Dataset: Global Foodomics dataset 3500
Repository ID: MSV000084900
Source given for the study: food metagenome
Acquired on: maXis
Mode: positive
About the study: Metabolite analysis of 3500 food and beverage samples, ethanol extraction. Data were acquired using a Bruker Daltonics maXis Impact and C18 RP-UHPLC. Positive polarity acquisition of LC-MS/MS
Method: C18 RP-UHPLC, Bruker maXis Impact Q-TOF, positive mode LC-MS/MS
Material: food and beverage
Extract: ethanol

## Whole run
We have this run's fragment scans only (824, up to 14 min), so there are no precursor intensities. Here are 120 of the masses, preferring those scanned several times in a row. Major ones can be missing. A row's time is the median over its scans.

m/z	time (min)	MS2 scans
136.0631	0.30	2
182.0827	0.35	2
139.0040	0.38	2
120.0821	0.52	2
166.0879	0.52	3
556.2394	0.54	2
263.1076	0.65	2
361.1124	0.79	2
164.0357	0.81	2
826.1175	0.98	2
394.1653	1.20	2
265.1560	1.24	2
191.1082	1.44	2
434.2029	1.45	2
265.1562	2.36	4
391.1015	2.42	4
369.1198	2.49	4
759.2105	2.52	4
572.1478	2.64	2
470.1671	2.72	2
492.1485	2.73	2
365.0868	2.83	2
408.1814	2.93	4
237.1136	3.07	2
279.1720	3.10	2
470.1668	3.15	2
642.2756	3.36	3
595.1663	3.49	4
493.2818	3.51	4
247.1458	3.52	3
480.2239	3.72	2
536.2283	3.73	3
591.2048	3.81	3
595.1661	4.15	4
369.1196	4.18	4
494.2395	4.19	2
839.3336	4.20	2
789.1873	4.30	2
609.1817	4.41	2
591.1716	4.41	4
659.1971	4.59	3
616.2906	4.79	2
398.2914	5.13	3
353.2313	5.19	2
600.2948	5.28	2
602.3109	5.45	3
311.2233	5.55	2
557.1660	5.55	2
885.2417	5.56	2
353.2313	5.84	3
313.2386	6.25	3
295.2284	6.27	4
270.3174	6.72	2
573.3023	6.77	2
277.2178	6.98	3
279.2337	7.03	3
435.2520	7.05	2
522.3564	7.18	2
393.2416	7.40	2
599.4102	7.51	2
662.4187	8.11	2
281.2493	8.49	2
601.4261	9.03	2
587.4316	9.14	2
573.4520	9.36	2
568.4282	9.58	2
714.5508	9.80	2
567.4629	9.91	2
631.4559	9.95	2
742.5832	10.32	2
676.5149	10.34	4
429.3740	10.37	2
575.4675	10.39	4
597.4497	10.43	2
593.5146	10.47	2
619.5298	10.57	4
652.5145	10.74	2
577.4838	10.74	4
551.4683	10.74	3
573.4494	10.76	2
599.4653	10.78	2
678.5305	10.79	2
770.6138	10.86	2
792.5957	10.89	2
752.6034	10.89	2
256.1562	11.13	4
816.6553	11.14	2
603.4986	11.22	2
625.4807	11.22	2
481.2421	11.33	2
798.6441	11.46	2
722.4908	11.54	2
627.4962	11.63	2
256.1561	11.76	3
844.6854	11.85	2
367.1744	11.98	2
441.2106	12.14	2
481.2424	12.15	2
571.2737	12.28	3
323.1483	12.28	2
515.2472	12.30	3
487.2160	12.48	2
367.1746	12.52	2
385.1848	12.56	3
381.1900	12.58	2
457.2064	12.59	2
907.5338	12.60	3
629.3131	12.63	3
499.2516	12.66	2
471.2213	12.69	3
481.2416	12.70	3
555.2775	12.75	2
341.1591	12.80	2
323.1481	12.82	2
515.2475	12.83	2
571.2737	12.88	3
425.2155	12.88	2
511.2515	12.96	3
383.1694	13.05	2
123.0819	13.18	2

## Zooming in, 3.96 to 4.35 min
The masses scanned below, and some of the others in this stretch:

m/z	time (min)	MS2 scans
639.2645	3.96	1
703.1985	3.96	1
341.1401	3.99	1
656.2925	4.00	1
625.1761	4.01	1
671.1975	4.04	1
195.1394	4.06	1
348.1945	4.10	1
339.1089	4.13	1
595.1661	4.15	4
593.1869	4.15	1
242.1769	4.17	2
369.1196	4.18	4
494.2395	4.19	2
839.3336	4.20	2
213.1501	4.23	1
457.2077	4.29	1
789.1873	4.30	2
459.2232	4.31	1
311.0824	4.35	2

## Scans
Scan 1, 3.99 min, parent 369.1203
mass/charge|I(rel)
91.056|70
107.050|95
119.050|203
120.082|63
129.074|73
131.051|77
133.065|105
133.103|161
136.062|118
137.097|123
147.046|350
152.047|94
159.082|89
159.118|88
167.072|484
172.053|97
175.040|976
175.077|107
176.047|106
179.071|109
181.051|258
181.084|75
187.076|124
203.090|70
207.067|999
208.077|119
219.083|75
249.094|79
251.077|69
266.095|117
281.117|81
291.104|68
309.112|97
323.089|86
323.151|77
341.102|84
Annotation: Ion C17H21O9+, likely [M+H]+ of C17H20O9; structure open. (p = 0.89).
Annotated peaks: m/z 91.056 C7H7+; m/z 107.050 C7H7O+; m/z 119.050 C8H7O+; m/z 131.051 C9H7O+; m/z 133.065 C9H9O+; m/z 133.103 C10H13+; m/z 137.097 C9H13O+; m/z 147.046 C9H7O2+; m/z 159.082 C11H11O+; m/z 159.118 C12H15+; m/z 167.072 C9H11O3+; m/z 175.040 C10H7O3+; m/z 175.077 C11H11O2+; m/z 179.071 C10H11O3+; m/z 181.051 C9H9O4+; m/z 187.076 C12H11O2+; m/z 207.067 C11H11O4+; m/z 219.083 C16H11O+; m/z 251.077 C9H15O8+

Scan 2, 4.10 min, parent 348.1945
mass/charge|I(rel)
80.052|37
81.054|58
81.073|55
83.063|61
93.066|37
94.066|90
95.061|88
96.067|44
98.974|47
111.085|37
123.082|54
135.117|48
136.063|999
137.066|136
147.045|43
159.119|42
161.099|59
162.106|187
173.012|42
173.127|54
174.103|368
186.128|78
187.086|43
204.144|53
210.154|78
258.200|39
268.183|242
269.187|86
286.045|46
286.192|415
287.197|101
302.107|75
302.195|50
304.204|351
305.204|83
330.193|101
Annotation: Losses from the precursor: CO2 to 304.204. By mass alone: 94.066 C6H8N+. Tentative formulas, best first: C18H26N3O4+, score 0.16.

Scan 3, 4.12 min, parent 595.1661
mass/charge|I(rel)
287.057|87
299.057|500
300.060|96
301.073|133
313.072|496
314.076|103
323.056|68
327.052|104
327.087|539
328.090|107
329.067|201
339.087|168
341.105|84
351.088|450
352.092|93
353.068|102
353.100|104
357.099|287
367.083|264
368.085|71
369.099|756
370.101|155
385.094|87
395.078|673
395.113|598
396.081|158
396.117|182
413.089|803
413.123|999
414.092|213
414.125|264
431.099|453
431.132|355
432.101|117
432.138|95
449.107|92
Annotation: Ion formula probably C27H31O15+. (p = 0.61).
Annotated peaks: m/z 287.057 C15H11O6+; m/z 299.057 C16H11O6+; m/z 301.073 C16H13O6+; m/z 313.072 C17H13O6+; m/z 323.056 C18H11O6+; m/z 327.052 C17H11O7+; m/z 327.087 C18H15O6+; m/z 329.067 C17H13O7+; m/z 339.087 C19H15O6+; m/z 341.105 C19H17O6+; m/z 351.088 C20H15O6+; m/z 353.068 C19H13O7+; m/z 357.099 C19H17O7+; m/z 367.083 C20H15O7+; m/z 369.099 C20H17O7+; m/z 385.094 C20H17O8+; m/z 395.113 C22H19O7+; m/z 413.089 C21H17O9+; m/z 431.099 C21H19O10+

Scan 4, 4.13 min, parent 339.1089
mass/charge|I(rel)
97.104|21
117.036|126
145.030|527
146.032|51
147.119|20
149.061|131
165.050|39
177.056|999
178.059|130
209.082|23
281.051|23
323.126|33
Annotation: The ion is C16H19O8+. (p = 0.99).
Annotated peaks: m/z 117.036 C8H5O+; m/z 145.030 C9H5O2+; m/z 149.061 C9H9O2+; m/z 177.056 C10H9O3+

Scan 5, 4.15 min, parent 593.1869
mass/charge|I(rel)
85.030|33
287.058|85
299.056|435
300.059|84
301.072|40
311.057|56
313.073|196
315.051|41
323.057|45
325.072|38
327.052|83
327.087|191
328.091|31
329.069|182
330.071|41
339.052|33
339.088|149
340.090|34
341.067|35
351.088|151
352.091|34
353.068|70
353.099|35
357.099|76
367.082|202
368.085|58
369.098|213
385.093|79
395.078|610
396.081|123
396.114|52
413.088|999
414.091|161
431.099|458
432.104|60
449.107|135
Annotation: Tentative formulas, best first: C35H29O9+, score 0.09. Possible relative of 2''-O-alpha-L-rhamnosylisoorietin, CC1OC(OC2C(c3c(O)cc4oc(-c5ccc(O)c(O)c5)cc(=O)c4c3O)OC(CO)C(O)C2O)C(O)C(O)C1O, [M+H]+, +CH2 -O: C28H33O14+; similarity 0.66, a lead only.

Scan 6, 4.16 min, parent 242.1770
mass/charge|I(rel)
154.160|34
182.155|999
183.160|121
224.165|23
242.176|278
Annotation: Ion C13H24NO3+, likely [M+H]+ of C13H23NO3; structure open. (p = 0.74).
Annotated peaks: m/z 182.155 C11H20NO+; m/z 242.176 precursor

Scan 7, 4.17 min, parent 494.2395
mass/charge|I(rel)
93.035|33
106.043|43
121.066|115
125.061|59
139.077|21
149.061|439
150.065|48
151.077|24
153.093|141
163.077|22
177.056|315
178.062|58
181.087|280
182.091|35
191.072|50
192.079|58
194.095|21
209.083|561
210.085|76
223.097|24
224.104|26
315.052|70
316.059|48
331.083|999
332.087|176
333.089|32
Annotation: Ion C25H36NO9+, likely [M+NH4]+ of C25H32O9; structure open. (p = 0.94).
Annotated peaks: m/z 121.066 C8H9O+; m/z 125.061 C7H9O2+; m/z 149.061 C9H9O2+; m/z 153.093 C9H13O2+; m/z 177.056 C10H9O3+; m/z 181.087 C10H13O3+; m/z 191.072 C11H11O3+
Structure candidates for C25H32O9 [M+NH4]+, most likely first: COc1cc(C(OC(C)=O)C(C)Oc2c(OC)cc(C=CCO)cc2OC)cc(OC)c1OC (12%); other (88%)

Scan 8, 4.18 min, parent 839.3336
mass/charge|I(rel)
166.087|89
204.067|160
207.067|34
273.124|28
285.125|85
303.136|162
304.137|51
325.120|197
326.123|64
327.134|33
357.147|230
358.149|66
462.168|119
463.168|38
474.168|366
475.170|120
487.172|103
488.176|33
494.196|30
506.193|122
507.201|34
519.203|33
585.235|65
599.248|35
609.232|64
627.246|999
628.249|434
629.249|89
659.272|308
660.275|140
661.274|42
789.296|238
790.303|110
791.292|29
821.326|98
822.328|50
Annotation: [M+H]+ of C41H50N4O15. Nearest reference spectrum Ep-PxB-2, COC(=O)C1C(=O)c2c([nH]c(Cc3[nH]c(C=O)c(C)c3CCOC3OC(CO)C(O)C(O)C3O)c2C)C1c1[nH]c(C=C2NC(=O)C(C(O)CO)=C2C)c(C)c1CCC(=O)O; the fit is partial, so an isomer is as likely.
Annotated peaks: m/z 166.087 C9H12NO2+; m/z 204.067 C11H10NO3+; m/z 285.125 C16H17N2O3+; m/z 821.326 C41H49N4O14+

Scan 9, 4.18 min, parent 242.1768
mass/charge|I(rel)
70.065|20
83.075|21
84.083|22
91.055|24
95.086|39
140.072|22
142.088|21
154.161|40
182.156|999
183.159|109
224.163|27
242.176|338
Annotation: Ion C13H24NO3+, likely [M+H]+ of C13H23NO3; structure open. (p = 0.74).
Annotated peaks: m/z 154.161 C10H20N+; m/z 182.156 C11H20NO+; m/z 242.176 precursor

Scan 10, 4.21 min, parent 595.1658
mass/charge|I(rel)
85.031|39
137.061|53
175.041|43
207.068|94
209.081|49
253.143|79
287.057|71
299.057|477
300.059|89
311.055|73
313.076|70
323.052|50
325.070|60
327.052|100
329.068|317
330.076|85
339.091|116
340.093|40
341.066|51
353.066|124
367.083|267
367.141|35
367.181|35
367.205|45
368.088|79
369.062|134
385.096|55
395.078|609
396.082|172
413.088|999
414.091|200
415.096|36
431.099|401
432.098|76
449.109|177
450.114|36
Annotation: The ion is C27H31O15+. (p = 1.00).
Annotated peaks: m/z 137.061 C8H9O2+; m/z 175.041 C10H7O3+; m/z 207.068 C11H11O4+; m/z 287.057 C15H11O6+; m/z 299.057 C16H11O6+; m/z 313.076 C17H13O6+; m/z 327.052 C17H11O7+; m/z 329.068 C17H13O7+; m/z 339.091 C19H15O6+; m/z 341.066 C18H13O7+; m/z 353.066 C19H13O7+; m/z 367.083 C20H15O7+; m/z 369.062 C19H13O8+; m/z 385.096 C20H17O8+; m/z 413.088 C21H17O9+; m/z 431.099 C21H19O10+; m/z 449.109 C21H21O11+

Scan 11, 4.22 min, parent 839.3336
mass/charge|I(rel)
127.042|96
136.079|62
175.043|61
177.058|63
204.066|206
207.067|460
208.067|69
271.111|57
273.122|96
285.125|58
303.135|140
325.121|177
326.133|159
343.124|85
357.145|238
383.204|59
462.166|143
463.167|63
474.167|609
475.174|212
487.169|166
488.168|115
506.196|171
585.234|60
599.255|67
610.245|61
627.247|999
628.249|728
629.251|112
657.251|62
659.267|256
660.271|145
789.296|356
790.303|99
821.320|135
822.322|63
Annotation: Losses from the precursor: C6H12O6 to 659.267. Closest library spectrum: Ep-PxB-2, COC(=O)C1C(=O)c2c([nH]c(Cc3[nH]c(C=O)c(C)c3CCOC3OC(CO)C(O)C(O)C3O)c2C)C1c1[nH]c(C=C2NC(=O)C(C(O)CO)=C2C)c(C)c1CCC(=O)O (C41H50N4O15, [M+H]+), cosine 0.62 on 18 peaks; too weak to name it.

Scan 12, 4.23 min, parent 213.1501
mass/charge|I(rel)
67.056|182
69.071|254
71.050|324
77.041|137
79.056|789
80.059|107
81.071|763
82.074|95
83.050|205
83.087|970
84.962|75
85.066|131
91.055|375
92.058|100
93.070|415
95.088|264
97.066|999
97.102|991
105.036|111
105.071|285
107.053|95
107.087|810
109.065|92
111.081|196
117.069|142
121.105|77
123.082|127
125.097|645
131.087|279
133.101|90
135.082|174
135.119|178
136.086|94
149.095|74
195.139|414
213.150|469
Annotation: The ion is C12H21O3+. (p = 1.00).
Annotated peaks: m/z 67.056 C5H7+; m/z 69.071 C5H9+; m/z 71.050 C4H7O+; m/z 77.041 C6H5+; m/z 79.056 C6H7+; m/z 81.071 C6H9+; m/z 83.050 C5H7O+; m/z 83.087 C6H11+; m/z 85.066 C5H9O+; m/z 91.055 C7H7+; m/z 93.070 C7H9+; m/z 95.088 C7H11+; m/z 97.066 C6H9O+; m/z 97.102 C7H13+; m/z 105.036 C7H5O+; m/z 105.071 C8H9+; m/z 107.087 C8H11+; m/z 109.065 C7H9O+; m/z 111.081 C7H11O+; m/z 117.069 C9H9+; m/z 123.082 C8H11O+; m/z 125.097 C8H13O+; m/z 131.087 C10H11+; m/z 133.101 C10H13+; m/z 135.082 C9H11O+; m/z 135.119 C10H15+; m/z 195.139 C12H19O2+; m/z 213.150 precursor

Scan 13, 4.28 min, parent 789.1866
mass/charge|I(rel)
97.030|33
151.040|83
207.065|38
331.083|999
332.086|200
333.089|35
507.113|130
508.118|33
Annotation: Ion C36H37O20+, likely [M+H]+ of C36H36O20; structure open. (p = 0.75).
Annotated peaks: m/z 151.040 C8H7O3+; m/z 331.083 C17H15O7+; m/z 507.113 C23H23O13+

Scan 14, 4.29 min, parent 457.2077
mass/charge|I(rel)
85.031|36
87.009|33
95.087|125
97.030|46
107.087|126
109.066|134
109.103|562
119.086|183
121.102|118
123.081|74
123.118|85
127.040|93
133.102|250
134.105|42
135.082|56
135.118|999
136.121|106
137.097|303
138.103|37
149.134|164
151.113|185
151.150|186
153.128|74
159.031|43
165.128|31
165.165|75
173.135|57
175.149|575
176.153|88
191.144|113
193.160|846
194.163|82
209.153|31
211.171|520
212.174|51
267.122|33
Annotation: The ion is C22H33O10+. (p = 0.99).
Annotated peaks: m/z 95.087 C7H11+; m/z 97.030 C5H5O2+; m/z 107.087 C8H11+; m/z 109.066 C7H9O+; m/z 109.103 C8H13+; m/z 119.086 C9H11+; m/z 121.102 C9H13+; m/z 123.081 C8H11O+; m/z 123.118 C9H15+; m/z 127.040 C6H7O3+; m/z 133.102 C10H13+; m/z 135.082 C9H11O+; m/z 135.118 C10H15+; m/z 137.097 C9H13O+; m/z 149.134 C11H17+; m/z 151.113 C10H15O+; m/z 151.150 C11H19+; m/z 153.128 C10H17O+; m/z 159.031 C6H7O5+; m/z 165.165 C12H21+; m/z 173.135 C13H17+; m/z 175.149 C13H19+; m/z 191.144 C13H19O+; m/z 193.160 C13H21O+; m/z 211.171 C13H23O2+

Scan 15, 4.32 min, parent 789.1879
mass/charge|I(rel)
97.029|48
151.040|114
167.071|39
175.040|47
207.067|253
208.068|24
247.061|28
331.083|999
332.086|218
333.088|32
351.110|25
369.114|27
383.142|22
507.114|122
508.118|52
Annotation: Ion C36H37O20+, likely [M+H]+ of C36H36O20; structure open. (p = 0.73).
Annotated peaks: m/z 97.029 C5H5O2+; m/z 151.040 C8H7O3+; m/z 175.040 C10H7O3+; m/z 207.067 C11H11O4+; m/z 331.083 C17H15O7+; m/z 507.114 C23H23O13+

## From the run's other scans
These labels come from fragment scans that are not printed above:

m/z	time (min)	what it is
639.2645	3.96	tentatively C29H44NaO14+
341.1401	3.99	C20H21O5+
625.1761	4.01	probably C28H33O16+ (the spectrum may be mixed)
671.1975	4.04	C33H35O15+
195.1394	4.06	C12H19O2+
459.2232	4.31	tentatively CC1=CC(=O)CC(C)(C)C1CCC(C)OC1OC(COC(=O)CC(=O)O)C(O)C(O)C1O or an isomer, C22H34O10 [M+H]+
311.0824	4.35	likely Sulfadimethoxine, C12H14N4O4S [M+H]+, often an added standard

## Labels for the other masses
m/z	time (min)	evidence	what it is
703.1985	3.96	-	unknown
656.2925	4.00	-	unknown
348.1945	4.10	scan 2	unknown
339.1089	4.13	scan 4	C16H19O8+
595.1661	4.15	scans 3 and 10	tentatively C27H31O15+
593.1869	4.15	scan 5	unknown
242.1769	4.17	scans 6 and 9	probably C13H23NO3 [M+H]+
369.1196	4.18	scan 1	probably C17H20O9 [M+H]+
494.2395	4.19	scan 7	probably C25H32O9 [M+NH4]+
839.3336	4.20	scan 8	tentatively Ep-PxB-2 or an isomer, C41H50N4O15 [M+H]+
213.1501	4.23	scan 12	C12H21O3+
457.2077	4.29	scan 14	C22H33O10+
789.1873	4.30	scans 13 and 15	probably C36H36O20 [M+H]+